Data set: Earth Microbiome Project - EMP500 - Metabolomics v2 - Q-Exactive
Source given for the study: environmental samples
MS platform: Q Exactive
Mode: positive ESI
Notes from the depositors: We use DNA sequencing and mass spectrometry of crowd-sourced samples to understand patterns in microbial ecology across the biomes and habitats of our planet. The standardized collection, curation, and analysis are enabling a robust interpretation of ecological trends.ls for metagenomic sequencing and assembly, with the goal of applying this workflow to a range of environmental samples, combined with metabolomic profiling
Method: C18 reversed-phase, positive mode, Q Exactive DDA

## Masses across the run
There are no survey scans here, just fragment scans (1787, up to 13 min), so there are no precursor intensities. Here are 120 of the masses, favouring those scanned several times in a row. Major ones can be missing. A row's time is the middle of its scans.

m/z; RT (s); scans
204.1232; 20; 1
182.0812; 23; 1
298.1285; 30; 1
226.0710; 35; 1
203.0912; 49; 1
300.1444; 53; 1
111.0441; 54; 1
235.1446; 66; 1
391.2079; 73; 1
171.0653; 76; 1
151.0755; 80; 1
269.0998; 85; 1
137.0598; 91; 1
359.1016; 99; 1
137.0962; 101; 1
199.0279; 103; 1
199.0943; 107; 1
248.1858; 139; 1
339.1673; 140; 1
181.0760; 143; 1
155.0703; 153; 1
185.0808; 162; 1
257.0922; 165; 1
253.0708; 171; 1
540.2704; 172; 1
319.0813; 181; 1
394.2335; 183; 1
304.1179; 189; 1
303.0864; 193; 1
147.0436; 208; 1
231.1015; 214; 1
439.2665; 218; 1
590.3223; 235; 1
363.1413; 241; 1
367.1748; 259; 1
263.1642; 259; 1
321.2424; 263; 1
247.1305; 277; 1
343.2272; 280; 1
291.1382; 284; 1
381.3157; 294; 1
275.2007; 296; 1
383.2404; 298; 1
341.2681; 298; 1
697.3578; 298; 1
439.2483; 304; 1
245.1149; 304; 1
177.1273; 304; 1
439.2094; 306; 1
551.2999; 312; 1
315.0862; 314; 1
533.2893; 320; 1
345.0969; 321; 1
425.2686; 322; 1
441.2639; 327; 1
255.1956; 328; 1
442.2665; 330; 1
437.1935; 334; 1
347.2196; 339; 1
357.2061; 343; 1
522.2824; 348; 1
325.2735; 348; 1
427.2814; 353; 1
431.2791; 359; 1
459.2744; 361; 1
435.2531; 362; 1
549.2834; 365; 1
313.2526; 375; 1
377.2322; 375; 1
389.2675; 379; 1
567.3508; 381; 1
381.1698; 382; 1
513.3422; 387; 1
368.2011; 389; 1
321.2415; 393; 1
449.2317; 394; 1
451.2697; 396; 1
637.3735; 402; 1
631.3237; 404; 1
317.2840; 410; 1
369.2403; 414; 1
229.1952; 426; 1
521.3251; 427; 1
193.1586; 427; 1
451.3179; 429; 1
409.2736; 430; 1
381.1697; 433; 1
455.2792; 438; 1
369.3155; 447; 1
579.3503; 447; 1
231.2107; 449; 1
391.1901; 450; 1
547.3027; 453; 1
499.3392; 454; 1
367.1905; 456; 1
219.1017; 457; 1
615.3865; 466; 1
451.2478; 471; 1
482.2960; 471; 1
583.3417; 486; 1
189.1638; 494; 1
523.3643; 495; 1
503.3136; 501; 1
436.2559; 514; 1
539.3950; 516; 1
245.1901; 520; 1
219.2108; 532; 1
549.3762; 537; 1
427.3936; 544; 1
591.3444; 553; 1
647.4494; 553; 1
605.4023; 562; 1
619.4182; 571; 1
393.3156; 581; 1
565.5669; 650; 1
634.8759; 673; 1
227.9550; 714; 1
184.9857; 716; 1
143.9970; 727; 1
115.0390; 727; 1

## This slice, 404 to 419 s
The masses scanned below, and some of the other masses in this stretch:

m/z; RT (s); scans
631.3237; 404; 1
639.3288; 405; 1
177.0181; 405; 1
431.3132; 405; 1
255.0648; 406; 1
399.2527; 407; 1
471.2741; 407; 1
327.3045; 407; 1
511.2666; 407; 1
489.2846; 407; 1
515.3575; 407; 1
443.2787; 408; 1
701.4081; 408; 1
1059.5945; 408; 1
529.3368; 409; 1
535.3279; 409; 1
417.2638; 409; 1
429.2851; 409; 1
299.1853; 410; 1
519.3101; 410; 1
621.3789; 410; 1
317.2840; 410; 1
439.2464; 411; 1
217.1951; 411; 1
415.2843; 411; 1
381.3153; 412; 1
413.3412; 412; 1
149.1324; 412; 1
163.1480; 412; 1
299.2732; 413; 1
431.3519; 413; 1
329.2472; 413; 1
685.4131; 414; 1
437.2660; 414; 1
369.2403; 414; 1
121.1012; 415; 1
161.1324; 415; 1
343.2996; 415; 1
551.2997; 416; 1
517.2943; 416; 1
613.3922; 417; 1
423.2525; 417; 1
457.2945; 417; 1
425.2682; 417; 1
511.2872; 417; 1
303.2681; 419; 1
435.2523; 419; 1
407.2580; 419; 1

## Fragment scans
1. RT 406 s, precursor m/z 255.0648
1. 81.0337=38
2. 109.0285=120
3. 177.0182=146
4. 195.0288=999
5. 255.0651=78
Best ion formula, uncertain: C15H11O4+. Possibly formed in the source. Some main peaks are unassigned, so the spectrum may be mixed.

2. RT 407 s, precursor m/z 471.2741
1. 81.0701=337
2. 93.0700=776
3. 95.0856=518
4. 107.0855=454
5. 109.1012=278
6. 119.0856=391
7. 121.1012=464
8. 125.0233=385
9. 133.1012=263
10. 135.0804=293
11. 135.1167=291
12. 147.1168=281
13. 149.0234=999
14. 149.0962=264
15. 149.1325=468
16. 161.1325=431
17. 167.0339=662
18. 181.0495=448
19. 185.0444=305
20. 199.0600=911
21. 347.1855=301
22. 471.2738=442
Best ion formula, uncertain: C28H39O6+. Estimated probability 0.70.
Assigned peaks: 471.2738: C28H39O6+ (precursor); 347.1855: C20H27O5+ (loss of C8H12O); 199.0600: C9H11O5+; 185.0444: C8H9O5+; 181.0495: C9H9O4+; 167.0339: C8H7O4+; 161.1325: C12H17+; 149.1325: C11H17+; 149.0962: C10H13O+; 149.0234: C8H5O3+; 147.1168: C11H15+; 135.0804: C9H11O+; 125.0233: C6H5O3+; 119.0856: C9H11+; 109.1012: C8H13+; 107.0855: C8H11+; 95.0856: C7H11+; 93.0700: C7H9+; 81.0701: C6H9+

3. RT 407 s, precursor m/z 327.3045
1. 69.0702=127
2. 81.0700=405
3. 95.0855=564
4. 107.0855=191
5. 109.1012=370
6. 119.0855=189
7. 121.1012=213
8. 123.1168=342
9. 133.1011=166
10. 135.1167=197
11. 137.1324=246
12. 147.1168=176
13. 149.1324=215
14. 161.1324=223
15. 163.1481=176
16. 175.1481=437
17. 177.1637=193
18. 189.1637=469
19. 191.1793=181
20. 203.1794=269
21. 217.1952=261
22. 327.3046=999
Ion formula C24H39+; adduct and structure open. Estimated probability 0.92.
Assigned peaks: 327.3046: C24H39+ (precursor); 217.1952: C16H25+ (loss of C8H14); 203.1794: C15H23+ (loss of C9H16); 191.1793: C14H23+ (loss of C10H16); 189.1637: C14H21+ (loss of C10H18); 177.1637: C13H21+ (loss of C11H18); 175.1481: C13H19+ (loss of C11H20); 163.1481: C12H19+ (loss of C12H20); 161.1324: C12H17+ (loss of C12H22); 149.1324: C11H17+ (loss of C13H22); 147.1168: C11H15+ (loss of C13H24); 137.1324: C10H17+ (loss of C14H22); 123.1168: C9H15+; 119.0855: C9H11+; 109.1012: C8H13+; 107.0855: C8H11+; 95.0855: C7H11+; 81.0700: C6H9+; 69.0702: C5H9+

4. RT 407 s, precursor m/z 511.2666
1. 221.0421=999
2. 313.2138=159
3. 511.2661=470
Best ion formula, uncertain: C28H40NaO7+. Another ion of the same compound would help confirm this. Estimated probability 0.81.
Assigned peaks: 511.2661: C28H40NaO7+ (precursor); 313.2138: C19H30NaO2+ (loss of C9H10O5); 221.0421: C9H10NaO5+

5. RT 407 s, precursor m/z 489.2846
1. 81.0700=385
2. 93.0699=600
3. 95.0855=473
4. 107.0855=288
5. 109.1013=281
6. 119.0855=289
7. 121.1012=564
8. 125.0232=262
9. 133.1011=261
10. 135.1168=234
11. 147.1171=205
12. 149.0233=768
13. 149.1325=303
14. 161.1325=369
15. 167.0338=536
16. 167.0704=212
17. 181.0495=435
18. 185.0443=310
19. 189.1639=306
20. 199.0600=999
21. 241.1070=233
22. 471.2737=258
Ion formula C28H41O7+; adduct and structure open. Estimated probability 0.99.
Assigned peaks: 471.2737: C28H39O6+ (loss of H2O); 241.1070: C12H17O5+; 199.0600: C9H11O5+; 189.1639: C14H21+; 185.0443: C8H9O5+; 181.0495: C9H9O4+; 167.0704: C9H11O3+; 167.0338: C8H7O4+; 161.1325: C12H17+; 149.1325: C11H17+; 149.0233: C8H5O3+; 147.1171: C11H15+; 125.0232: C6H5O3+; 119.0855: C9H11+; 109.1013: C8H13+; 107.0855: C8H11+; 95.0855: C7H11+; 93.0699: C7H9+; 81.0700: C6H9+

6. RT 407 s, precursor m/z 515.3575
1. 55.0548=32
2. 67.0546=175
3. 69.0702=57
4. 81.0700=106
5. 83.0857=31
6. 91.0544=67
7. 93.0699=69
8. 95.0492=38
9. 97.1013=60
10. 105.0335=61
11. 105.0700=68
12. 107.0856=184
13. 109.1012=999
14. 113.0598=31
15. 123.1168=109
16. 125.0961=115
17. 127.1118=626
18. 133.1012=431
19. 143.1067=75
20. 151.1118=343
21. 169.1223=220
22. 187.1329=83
Formula candidates: C28H51O8+, score 0.84. The first would be C28H50O8 as [M+H]+. If C28H51O8+: peaks explained: 187.1329 C10H19O3+, 169.1223 C10H17O2+, 151.1118 C10H15O+, 143.1067 C8H15O2+, 127.1118 C8H15O+, 125.0961 C8H13O+, 123.1168 C9H15+, 109.1012 C8H13+, 107.0856 C8H11+, 105.0700 C8H9+, 105.0335 C7H5O+, 97.1013 C7H13+, 93.0699 C7H9+, 91.0544 C7H7+, 81.0700 C6H9+, 69.0702 C5H9+, 67.0546 C5H7+. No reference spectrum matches.

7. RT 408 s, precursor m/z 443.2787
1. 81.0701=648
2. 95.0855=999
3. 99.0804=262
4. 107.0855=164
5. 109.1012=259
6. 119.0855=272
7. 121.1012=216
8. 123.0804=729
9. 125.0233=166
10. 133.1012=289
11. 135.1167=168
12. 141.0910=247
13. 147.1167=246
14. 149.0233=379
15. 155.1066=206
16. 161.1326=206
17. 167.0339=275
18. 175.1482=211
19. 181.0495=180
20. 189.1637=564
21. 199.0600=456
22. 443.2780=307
Best ion formula, uncertain: C27H39O5+. Estimated probability 0.83.
Assigned peaks: 443.2780: C27H39O5+ (precursor); 199.0600: C9H11O5+; 189.1637: C14H21+; 181.0495: C9H9O4+; 175.1482: C13H19+; 167.0339: C8H7O4+; 161.1326: C12H17+; 155.1066: C9H15O2+; 149.0233: C8H5O3+; 147.1167: C11H15+; 141.0910: C8H13O2+; 125.0233: C6H5O3+; 123.0804: C8H11O+; 119.0855: C9H11+; 109.1012: C8H13+; 107.0855: C8H11+; 99.0804: C6H11O+; 95.0855: C7H11+; 81.0701: C6H9+

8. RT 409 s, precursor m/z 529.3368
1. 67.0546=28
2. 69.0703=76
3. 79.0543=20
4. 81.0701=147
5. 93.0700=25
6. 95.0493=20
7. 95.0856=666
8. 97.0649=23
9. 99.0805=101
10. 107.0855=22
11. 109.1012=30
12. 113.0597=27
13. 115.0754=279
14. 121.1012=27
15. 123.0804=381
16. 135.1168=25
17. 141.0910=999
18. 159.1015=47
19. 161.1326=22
Formula candidates: C28H49O9+, score 0.84. The first would be C28H48O9 as [M+H]+. If C28H49O9+: assigned ions: 159.1015 C8H15O3+, 141.0910 C8H13O2+, 123.0804 C8H11O+, 115.0754 C6H11O2+, 99.0805 C6H11O+, 95.0856 C7H11+, 81.0701 C6H9+, 69.0703 C5H9+. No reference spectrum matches.

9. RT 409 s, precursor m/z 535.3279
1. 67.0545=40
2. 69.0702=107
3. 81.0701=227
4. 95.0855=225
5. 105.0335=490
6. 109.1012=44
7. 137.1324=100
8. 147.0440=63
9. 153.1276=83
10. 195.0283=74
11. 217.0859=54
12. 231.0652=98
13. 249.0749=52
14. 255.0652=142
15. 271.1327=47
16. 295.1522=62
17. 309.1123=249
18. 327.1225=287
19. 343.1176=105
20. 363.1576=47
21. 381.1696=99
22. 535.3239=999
By mass alone: 153.1276 C10H17O+, 137.1324 C10H17+, 109.1012 C8H13+, 95.0855 C7H11+, 81.0701 C6H9+, 69.0702 C5H9+, 67.0545 C5H7+. No confident formula. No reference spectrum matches.

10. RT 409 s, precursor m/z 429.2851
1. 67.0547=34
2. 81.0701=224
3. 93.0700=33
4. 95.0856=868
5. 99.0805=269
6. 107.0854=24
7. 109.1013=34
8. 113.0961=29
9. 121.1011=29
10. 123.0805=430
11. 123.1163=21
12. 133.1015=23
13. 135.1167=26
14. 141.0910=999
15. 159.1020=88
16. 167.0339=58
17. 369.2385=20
Best ion formula, uncertain: C23H41O7+. Estimated probability 0.61.
Assigned peaks: 167.0339: C8H7O4+; 159.1020: C8H15O3+; 141.0910: C8H13O2+; 123.0805: C8H11O+; 99.0805: C6H11O+; 95.0856: C7H11+; 81.0701: C6H9+

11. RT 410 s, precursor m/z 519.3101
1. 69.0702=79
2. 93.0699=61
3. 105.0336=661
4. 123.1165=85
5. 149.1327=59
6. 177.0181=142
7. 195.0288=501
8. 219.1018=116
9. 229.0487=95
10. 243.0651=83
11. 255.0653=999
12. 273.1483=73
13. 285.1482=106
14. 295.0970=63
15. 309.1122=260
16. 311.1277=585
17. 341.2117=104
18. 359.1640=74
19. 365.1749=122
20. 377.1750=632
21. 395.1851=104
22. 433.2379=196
C33H43O5+; most likely C33H42O5 as [M+H]+. No structure assigned. Estimated probability 0.82.
Assigned peaks: 433.2379: C28H33O4+ (loss of C5H10O); 395.1851: C24H27O5+ (loss of C9H16); 377.1750: C24H25O4+ (loss of C9H18O); 365.1749: C23H25O4+ (loss of C10H18O); 359.1640: C24H23O3+ (loss of C9H20O2); 341.2117: C22H29O3+ (loss of C11H14O2); 311.1277: C19H19O4+; 309.1122: C19H17O4+; 295.0970: C18H15O4+; 285.1482: C18H21O3+; 273.1483: C17H21O3+; 255.0653: C15H11O4+; 243.0651: C14H11O4+; 229.0487: C13H9O4+; 219.1018: C13H15O3+; 195.0288: C9H7O5+; 177.0181: C9H5O4+; 149.1327: C11H17+; 123.1165: C9H15+; 105.0336: C7H5O+; 93.0699: C7H9+; 69.0702: C5H9+

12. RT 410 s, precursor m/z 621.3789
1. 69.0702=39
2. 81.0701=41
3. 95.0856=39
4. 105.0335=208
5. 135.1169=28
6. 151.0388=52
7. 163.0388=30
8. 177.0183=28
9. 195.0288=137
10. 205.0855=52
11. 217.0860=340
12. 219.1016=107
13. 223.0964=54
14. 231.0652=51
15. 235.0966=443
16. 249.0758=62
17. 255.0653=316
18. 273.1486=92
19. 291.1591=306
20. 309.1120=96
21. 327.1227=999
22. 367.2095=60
Formula candidates: C38H53O7+, score 0.86. The first would be C38H52O7 as [M+H]+. If C38H53O7+: fragments: 327.1227 C19H19O5+, 309.1120 C19H17O4+, 291.1591 C17H23O4+, 273.1486 C17H21O3+, 255.0653 C15H11O4+, 249.0758 C13H13O5+, 235.0966 C13H15O4+, 231.0652 C13H11O4+, 223.0964 C12H15O4+, 219.1016 C13H15O3+, 217.0860 C13H13O3+, 205.0855 C12H13O3+, 195.0288 C9H7O5+, 151.0388 C8H7O3+, 105.0335 C7H5O+, 81.0701 C6H9+. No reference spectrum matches.

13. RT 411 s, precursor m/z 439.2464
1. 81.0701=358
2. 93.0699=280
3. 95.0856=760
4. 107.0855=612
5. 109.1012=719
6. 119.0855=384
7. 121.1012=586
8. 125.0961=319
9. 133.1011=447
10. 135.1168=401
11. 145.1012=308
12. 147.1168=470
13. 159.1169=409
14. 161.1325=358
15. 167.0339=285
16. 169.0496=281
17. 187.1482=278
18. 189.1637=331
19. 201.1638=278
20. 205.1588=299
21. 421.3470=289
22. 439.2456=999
Best ion formula, uncertain: C25H36NaO5+. Another ion of the same compound would help confirm this. Estimated probability 0.90.
Assigned peaks: 439.2456: C25H36NaO5+ (precursor); 205.1588: C14H21O+; 201.1638: C15H21+; 189.1637: C14H21+; 187.1482: C14H19+; 169.0496: C8H9O4+; 167.0339: C8H7O4+; 161.1325: C12H17+; 159.1169: C12H15+; 147.1168: C11H15+; 145.1012: C11H13+; 125.0961: C8H13O+; 119.0855: C9H11+; 109.1012: C8H13+; 107.0855: C8H11+; 95.0856: C7H11+; 93.0699: C7H9+; 81.0701: C6H9+

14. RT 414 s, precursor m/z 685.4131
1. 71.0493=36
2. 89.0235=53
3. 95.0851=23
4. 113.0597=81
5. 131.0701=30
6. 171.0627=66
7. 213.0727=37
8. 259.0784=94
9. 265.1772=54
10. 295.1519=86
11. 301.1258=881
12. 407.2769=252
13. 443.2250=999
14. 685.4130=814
Best ion formula, uncertain: C34H62NaO12+. Another ion of the same compound would help confirm this. Estimated probability 0.54.
Assigned peaks: 685.4130: C34H62NaO12+ (precursor); 443.2250: C20H36NaO9+; 407.2769: C22H40NaO5+; 301.1258: C12H22NaO7+; 295.1519: C14H24NaO5+; 265.1772: C14H26NaO3+; 259.0784: C9H16NaO7+; 171.0627: C6H12NaO4+; 113.0597: C6H9O2+; 89.0235: C3H5O3+

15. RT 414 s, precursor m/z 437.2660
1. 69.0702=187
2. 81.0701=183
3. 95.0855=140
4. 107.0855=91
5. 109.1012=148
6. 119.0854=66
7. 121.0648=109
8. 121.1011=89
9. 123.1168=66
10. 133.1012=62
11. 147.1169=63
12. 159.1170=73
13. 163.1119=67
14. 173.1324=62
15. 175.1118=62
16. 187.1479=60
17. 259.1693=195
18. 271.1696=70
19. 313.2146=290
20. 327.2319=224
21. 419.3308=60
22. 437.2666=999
Ion formula C26H38NaO4+; adduct and structure open. Another ion of the same compound would help confirm this. Estimated probability 0.97.
Assigned peaks: 437.2666: C26H38NaO4+ (precursor); 327.2319: C22H31O2+ (loss of C4H7NaO2); 313.2146: C19H30NaO2+ (loss of C7H8O2); 271.1696: C18H23O2+ (loss of C8H15NaO2); 259.1693: C17H23O2+ (loss of C9H15NaO2); 187.1479: C14H19+; 175.1118: C12H15O+; 173.1324: C13H17+; 163.1119: C11H15O+; 159.1170: C12H15+; 147.1169: C11H15+; 123.1168: C9H15+; 121.0648: C8H9O+; 119.0854: C9H11+; 109.1012: C8H13+; 107.0855: C8H11+; 95.0855: C7H11+; 81.0701: C6H9+; 69.0702: C5H9+

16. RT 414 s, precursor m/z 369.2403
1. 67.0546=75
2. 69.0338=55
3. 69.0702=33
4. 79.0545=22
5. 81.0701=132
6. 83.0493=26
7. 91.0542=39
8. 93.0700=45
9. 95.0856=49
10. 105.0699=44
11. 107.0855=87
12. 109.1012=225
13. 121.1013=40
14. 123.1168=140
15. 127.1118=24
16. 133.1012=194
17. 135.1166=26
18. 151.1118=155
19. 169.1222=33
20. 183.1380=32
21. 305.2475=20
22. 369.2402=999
C22H34NaO3+; most likely C22H34O3 as [M+Na]+. No structure assigned. Estimated probability 0.94.
Assigned peaks: 369.2402: C22H34NaO3+ (precursor); 305.2475: C20H33O2+ (loss of C2HNaO); 183.1380: C11H19O2+ (loss of C11H15NaO); 169.1222: C10H17O2+; 151.1118: C10H15O+; 127.1118: C8H15O+; 123.1168: C9H15+; 109.1012: C8H13+; 107.0855: C8H11+; 105.0699: C8H9+; 95.0856: C7H11+; 93.0700: C7H9+; 91.0542: C7H7+; 83.0493: C5H7O+; 81.0701: C6H9+; 79.0545: C6H7+; 69.0702: C5H9+; 69.0338: C4H5O+; 67.0546: C5H7+

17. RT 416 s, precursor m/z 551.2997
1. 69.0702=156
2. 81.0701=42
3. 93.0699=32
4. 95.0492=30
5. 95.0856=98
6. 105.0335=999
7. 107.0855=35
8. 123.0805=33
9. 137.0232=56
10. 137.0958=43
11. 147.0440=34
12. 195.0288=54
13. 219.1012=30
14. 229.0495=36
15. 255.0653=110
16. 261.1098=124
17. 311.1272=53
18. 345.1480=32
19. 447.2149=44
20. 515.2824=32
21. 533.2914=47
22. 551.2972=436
C33H43O7+; most likely C33H42O7 as [M+H]+. No structure assigned. Estimated probability 0.84.
Candidates for C33H42O7 [M+H]+, with the chance of each: CC(C)=CCC12CC(C(C)(C)O)OC1=C(C(=O)c1ccccc1)C(=O)C1(CC3C(CCC3(C)O)C(C)(O)C1)C2=O: 0.08; CC(C)=CCC12CC3CC4C(C)(C)OOC(C(C)(C)O)CC4(C1=O)C(=O)C(C(=O)c1ccccc1)(C2=O)C3(C)C: 0.03; something else: 0.89
Assigned peaks: 551.2972: C33H43O7+ (precursor); 533.2914: C33H41O6+ (loss of H2O); 311.1272: C19H19O4+; 255.0653: C15H11O4+; 195.0288: C9H7O5+; 137.0958: C9H13O+; 137.0232: C7H5O3+; 105.0335: C7H5O+; 95.0856: C7H11+; 81.0701: C6H9+; 69.0702: C5H9+

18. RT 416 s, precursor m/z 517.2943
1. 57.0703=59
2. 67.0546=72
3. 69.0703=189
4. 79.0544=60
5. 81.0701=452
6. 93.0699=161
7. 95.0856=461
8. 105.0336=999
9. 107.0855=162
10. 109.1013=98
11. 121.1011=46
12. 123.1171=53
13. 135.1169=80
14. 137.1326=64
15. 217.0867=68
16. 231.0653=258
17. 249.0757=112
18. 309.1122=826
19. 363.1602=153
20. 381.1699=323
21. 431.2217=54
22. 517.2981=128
C33H41O5+; most likely C33H40O5 as [M+H]+. No structure assigned. Estimated probability 0.73.
Assigned peaks: 517.2981: C33H41O5+ (precursor); 431.2217: C28H31O4+ (loss of C5H10O); 381.1699: C23H25O5+ (loss of C10H16); 363.1602: C23H23O4+ (loss of C10H18O); 309.1122: C19H17O4+; 249.0757: C13H13O5+; 231.0653: C13H11O4+; 217.0867: C13H13O3+; 137.1326: C10H17+; 123.1171: C9H15+; 109.1013: C8H13+; 107.0855: C8H11+; 105.0336: C7H5O+; 95.0856: C7H11+; 93.0699: C7H9+; 81.0701: C6H9+; 79.0544: C6H7+; 69.0703: C5H9+; 67.0546: C5H7+; 57.0703: C4H9+

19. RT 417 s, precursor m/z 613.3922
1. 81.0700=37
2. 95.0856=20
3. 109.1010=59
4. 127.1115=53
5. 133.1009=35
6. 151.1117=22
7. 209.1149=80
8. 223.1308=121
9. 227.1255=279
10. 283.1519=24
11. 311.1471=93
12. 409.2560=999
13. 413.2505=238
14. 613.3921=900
Best ion formula, uncertain: C31H58NaO10+. Another ion of the same compound would help confirm this. Estimated probability 0.62.
Assigned peaks: 613.3921: C31H58NaO10+ (precursor); 413.2505: C20H38NaO7+; 409.2560: C21H38NaO6+; 311.1471: C14H24NaO6+; 227.1255: C10H20NaO4+; 223.1308: C11H20NaO3+; 209.1149: C10H18NaO3+; 127.1115: C8H15O+; 109.1010: C8H13+

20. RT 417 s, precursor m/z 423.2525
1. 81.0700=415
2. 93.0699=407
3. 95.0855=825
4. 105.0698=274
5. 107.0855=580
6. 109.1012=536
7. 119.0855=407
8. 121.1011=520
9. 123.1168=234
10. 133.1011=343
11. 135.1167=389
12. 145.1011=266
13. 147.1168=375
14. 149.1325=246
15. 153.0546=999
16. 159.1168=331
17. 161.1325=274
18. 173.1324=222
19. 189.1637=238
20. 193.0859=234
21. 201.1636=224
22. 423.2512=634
Best ion formula, uncertain: C27H35O4+. Estimated probability 0.70.
Assigned peaks: 423.2512: C27H35O4+ (precursor); 201.1636: C15H21+; 193.0859: C11H13O3+; 189.1637: C14H21+; 173.1324: C13H17+; 161.1325: C12H17+; 159.1168: C12H15+; 153.0546: C8H9O3+; 149.1325: C11H17+; 147.1168: C11H15+; 145.1011: C11H13+; 123.1168: C9H15+; 119.0855: C9H11+; 109.1012: C8H13+; 107.0855: C8H11+; 105.0698: C8H9+; 95.0855: C7H11+; 93.0699: C7H9+; 81.0700: C6H9+

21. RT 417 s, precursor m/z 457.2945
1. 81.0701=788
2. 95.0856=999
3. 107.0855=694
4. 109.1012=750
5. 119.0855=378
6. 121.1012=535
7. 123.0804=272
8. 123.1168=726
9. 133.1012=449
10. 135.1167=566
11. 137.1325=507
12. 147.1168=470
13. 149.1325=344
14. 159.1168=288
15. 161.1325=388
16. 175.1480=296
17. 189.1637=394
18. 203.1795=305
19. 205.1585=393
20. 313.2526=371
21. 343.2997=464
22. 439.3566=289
Ion formula C28H41O5+; adduct and structure open. This scan alone may not settle the call. Estimated probability 0.93.
Assigned peaks: 343.2997: C24H39O+ (loss of C4H2O4); 313.2526: C22H33O+ (loss of C6H8O4); 205.1585: C14H21O+; 203.1795: C15H23+; 189.1637: C14H21+; 175.1480: C13H19+; 161.1325: C12H17+; 159.1168: C12H15+; 149.1325: C11H17+; 147.1168: C11H15+; 137.1325: C10H17+; 123.1168: C9H15+; 123.0804: C8H11O+; 119.0855: C9H11+; 109.1012: C8H13+; 107.0855: C8H11+; 95.0856: C7H11+; 81.0701: C6H9+

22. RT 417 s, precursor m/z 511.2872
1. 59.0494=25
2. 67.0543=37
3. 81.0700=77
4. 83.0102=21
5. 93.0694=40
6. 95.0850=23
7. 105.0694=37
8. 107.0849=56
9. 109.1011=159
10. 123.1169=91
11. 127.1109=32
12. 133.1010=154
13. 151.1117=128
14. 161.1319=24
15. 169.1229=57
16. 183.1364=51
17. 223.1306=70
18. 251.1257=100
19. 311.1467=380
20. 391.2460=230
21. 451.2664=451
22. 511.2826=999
Neutral losses: C2H4O2 to 451.2664. By mass alone: 151.1117 C10H15O+, 123.1169 C9H15+, 109.1011 C8H13+, 95.0850 C7H11+, 93.0694 C7H9+, 81.0700 C6H9+, 67.0543 C5H7+, 59.0494 C3H7O+. No confident formula. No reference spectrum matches.

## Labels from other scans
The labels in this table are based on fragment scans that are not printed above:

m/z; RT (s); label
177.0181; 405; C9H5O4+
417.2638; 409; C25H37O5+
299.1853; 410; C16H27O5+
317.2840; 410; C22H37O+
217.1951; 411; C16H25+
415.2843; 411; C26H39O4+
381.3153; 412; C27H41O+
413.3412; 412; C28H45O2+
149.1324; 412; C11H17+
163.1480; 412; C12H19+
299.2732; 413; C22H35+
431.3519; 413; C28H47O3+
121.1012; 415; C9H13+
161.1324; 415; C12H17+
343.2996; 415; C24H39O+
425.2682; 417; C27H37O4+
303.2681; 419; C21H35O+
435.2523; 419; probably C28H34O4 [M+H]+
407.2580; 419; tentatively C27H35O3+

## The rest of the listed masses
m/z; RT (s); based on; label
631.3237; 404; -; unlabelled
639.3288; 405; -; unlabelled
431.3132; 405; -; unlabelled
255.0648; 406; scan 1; tentatively C15H11O4+ (the spectrum may be mixed)
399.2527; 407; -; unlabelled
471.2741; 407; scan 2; tentatively C28H39O6+
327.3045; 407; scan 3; C24H39+
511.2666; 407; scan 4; tentatively C28H40NaO7+
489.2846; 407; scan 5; C28H41O7+
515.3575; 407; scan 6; unlabelled
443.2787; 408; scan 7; tentatively C27H39O5+
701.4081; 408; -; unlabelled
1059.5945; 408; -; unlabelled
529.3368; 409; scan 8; unlabelled
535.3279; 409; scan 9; unlabelled
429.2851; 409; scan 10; tentatively C23H41O7+
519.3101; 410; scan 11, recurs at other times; probably C33H42O5 [M+H]+ (perhaps background, or a peak's tail)
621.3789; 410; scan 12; unlabelled
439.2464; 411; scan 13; tentatively C25H36NaO5+
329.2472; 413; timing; probably [M+H-H2O]+ of the molecule that gives 369.2403 (C22H34O3)
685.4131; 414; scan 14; tentatively C34H62NaO12+
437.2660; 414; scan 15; probably C26H38NaO4+
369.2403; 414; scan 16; probably C22H34O3 [M+Na]+
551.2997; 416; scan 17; probably C33H42O7 [M+H]+
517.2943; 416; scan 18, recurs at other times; probably C33H40O5 [M+H]+ (perhaps background, or a peak's tail)
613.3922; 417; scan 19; tentatively C31H58NaO10+
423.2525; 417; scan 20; tentatively C27H35O4+
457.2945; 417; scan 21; probably C28H41O5+
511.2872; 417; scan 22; unlabelled

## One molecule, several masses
- At 414 s, 2 masses probably come from one molecule, C22H34O3: 369.2403 [M+Na]+ and 329.2472 [M+H-H2O]+.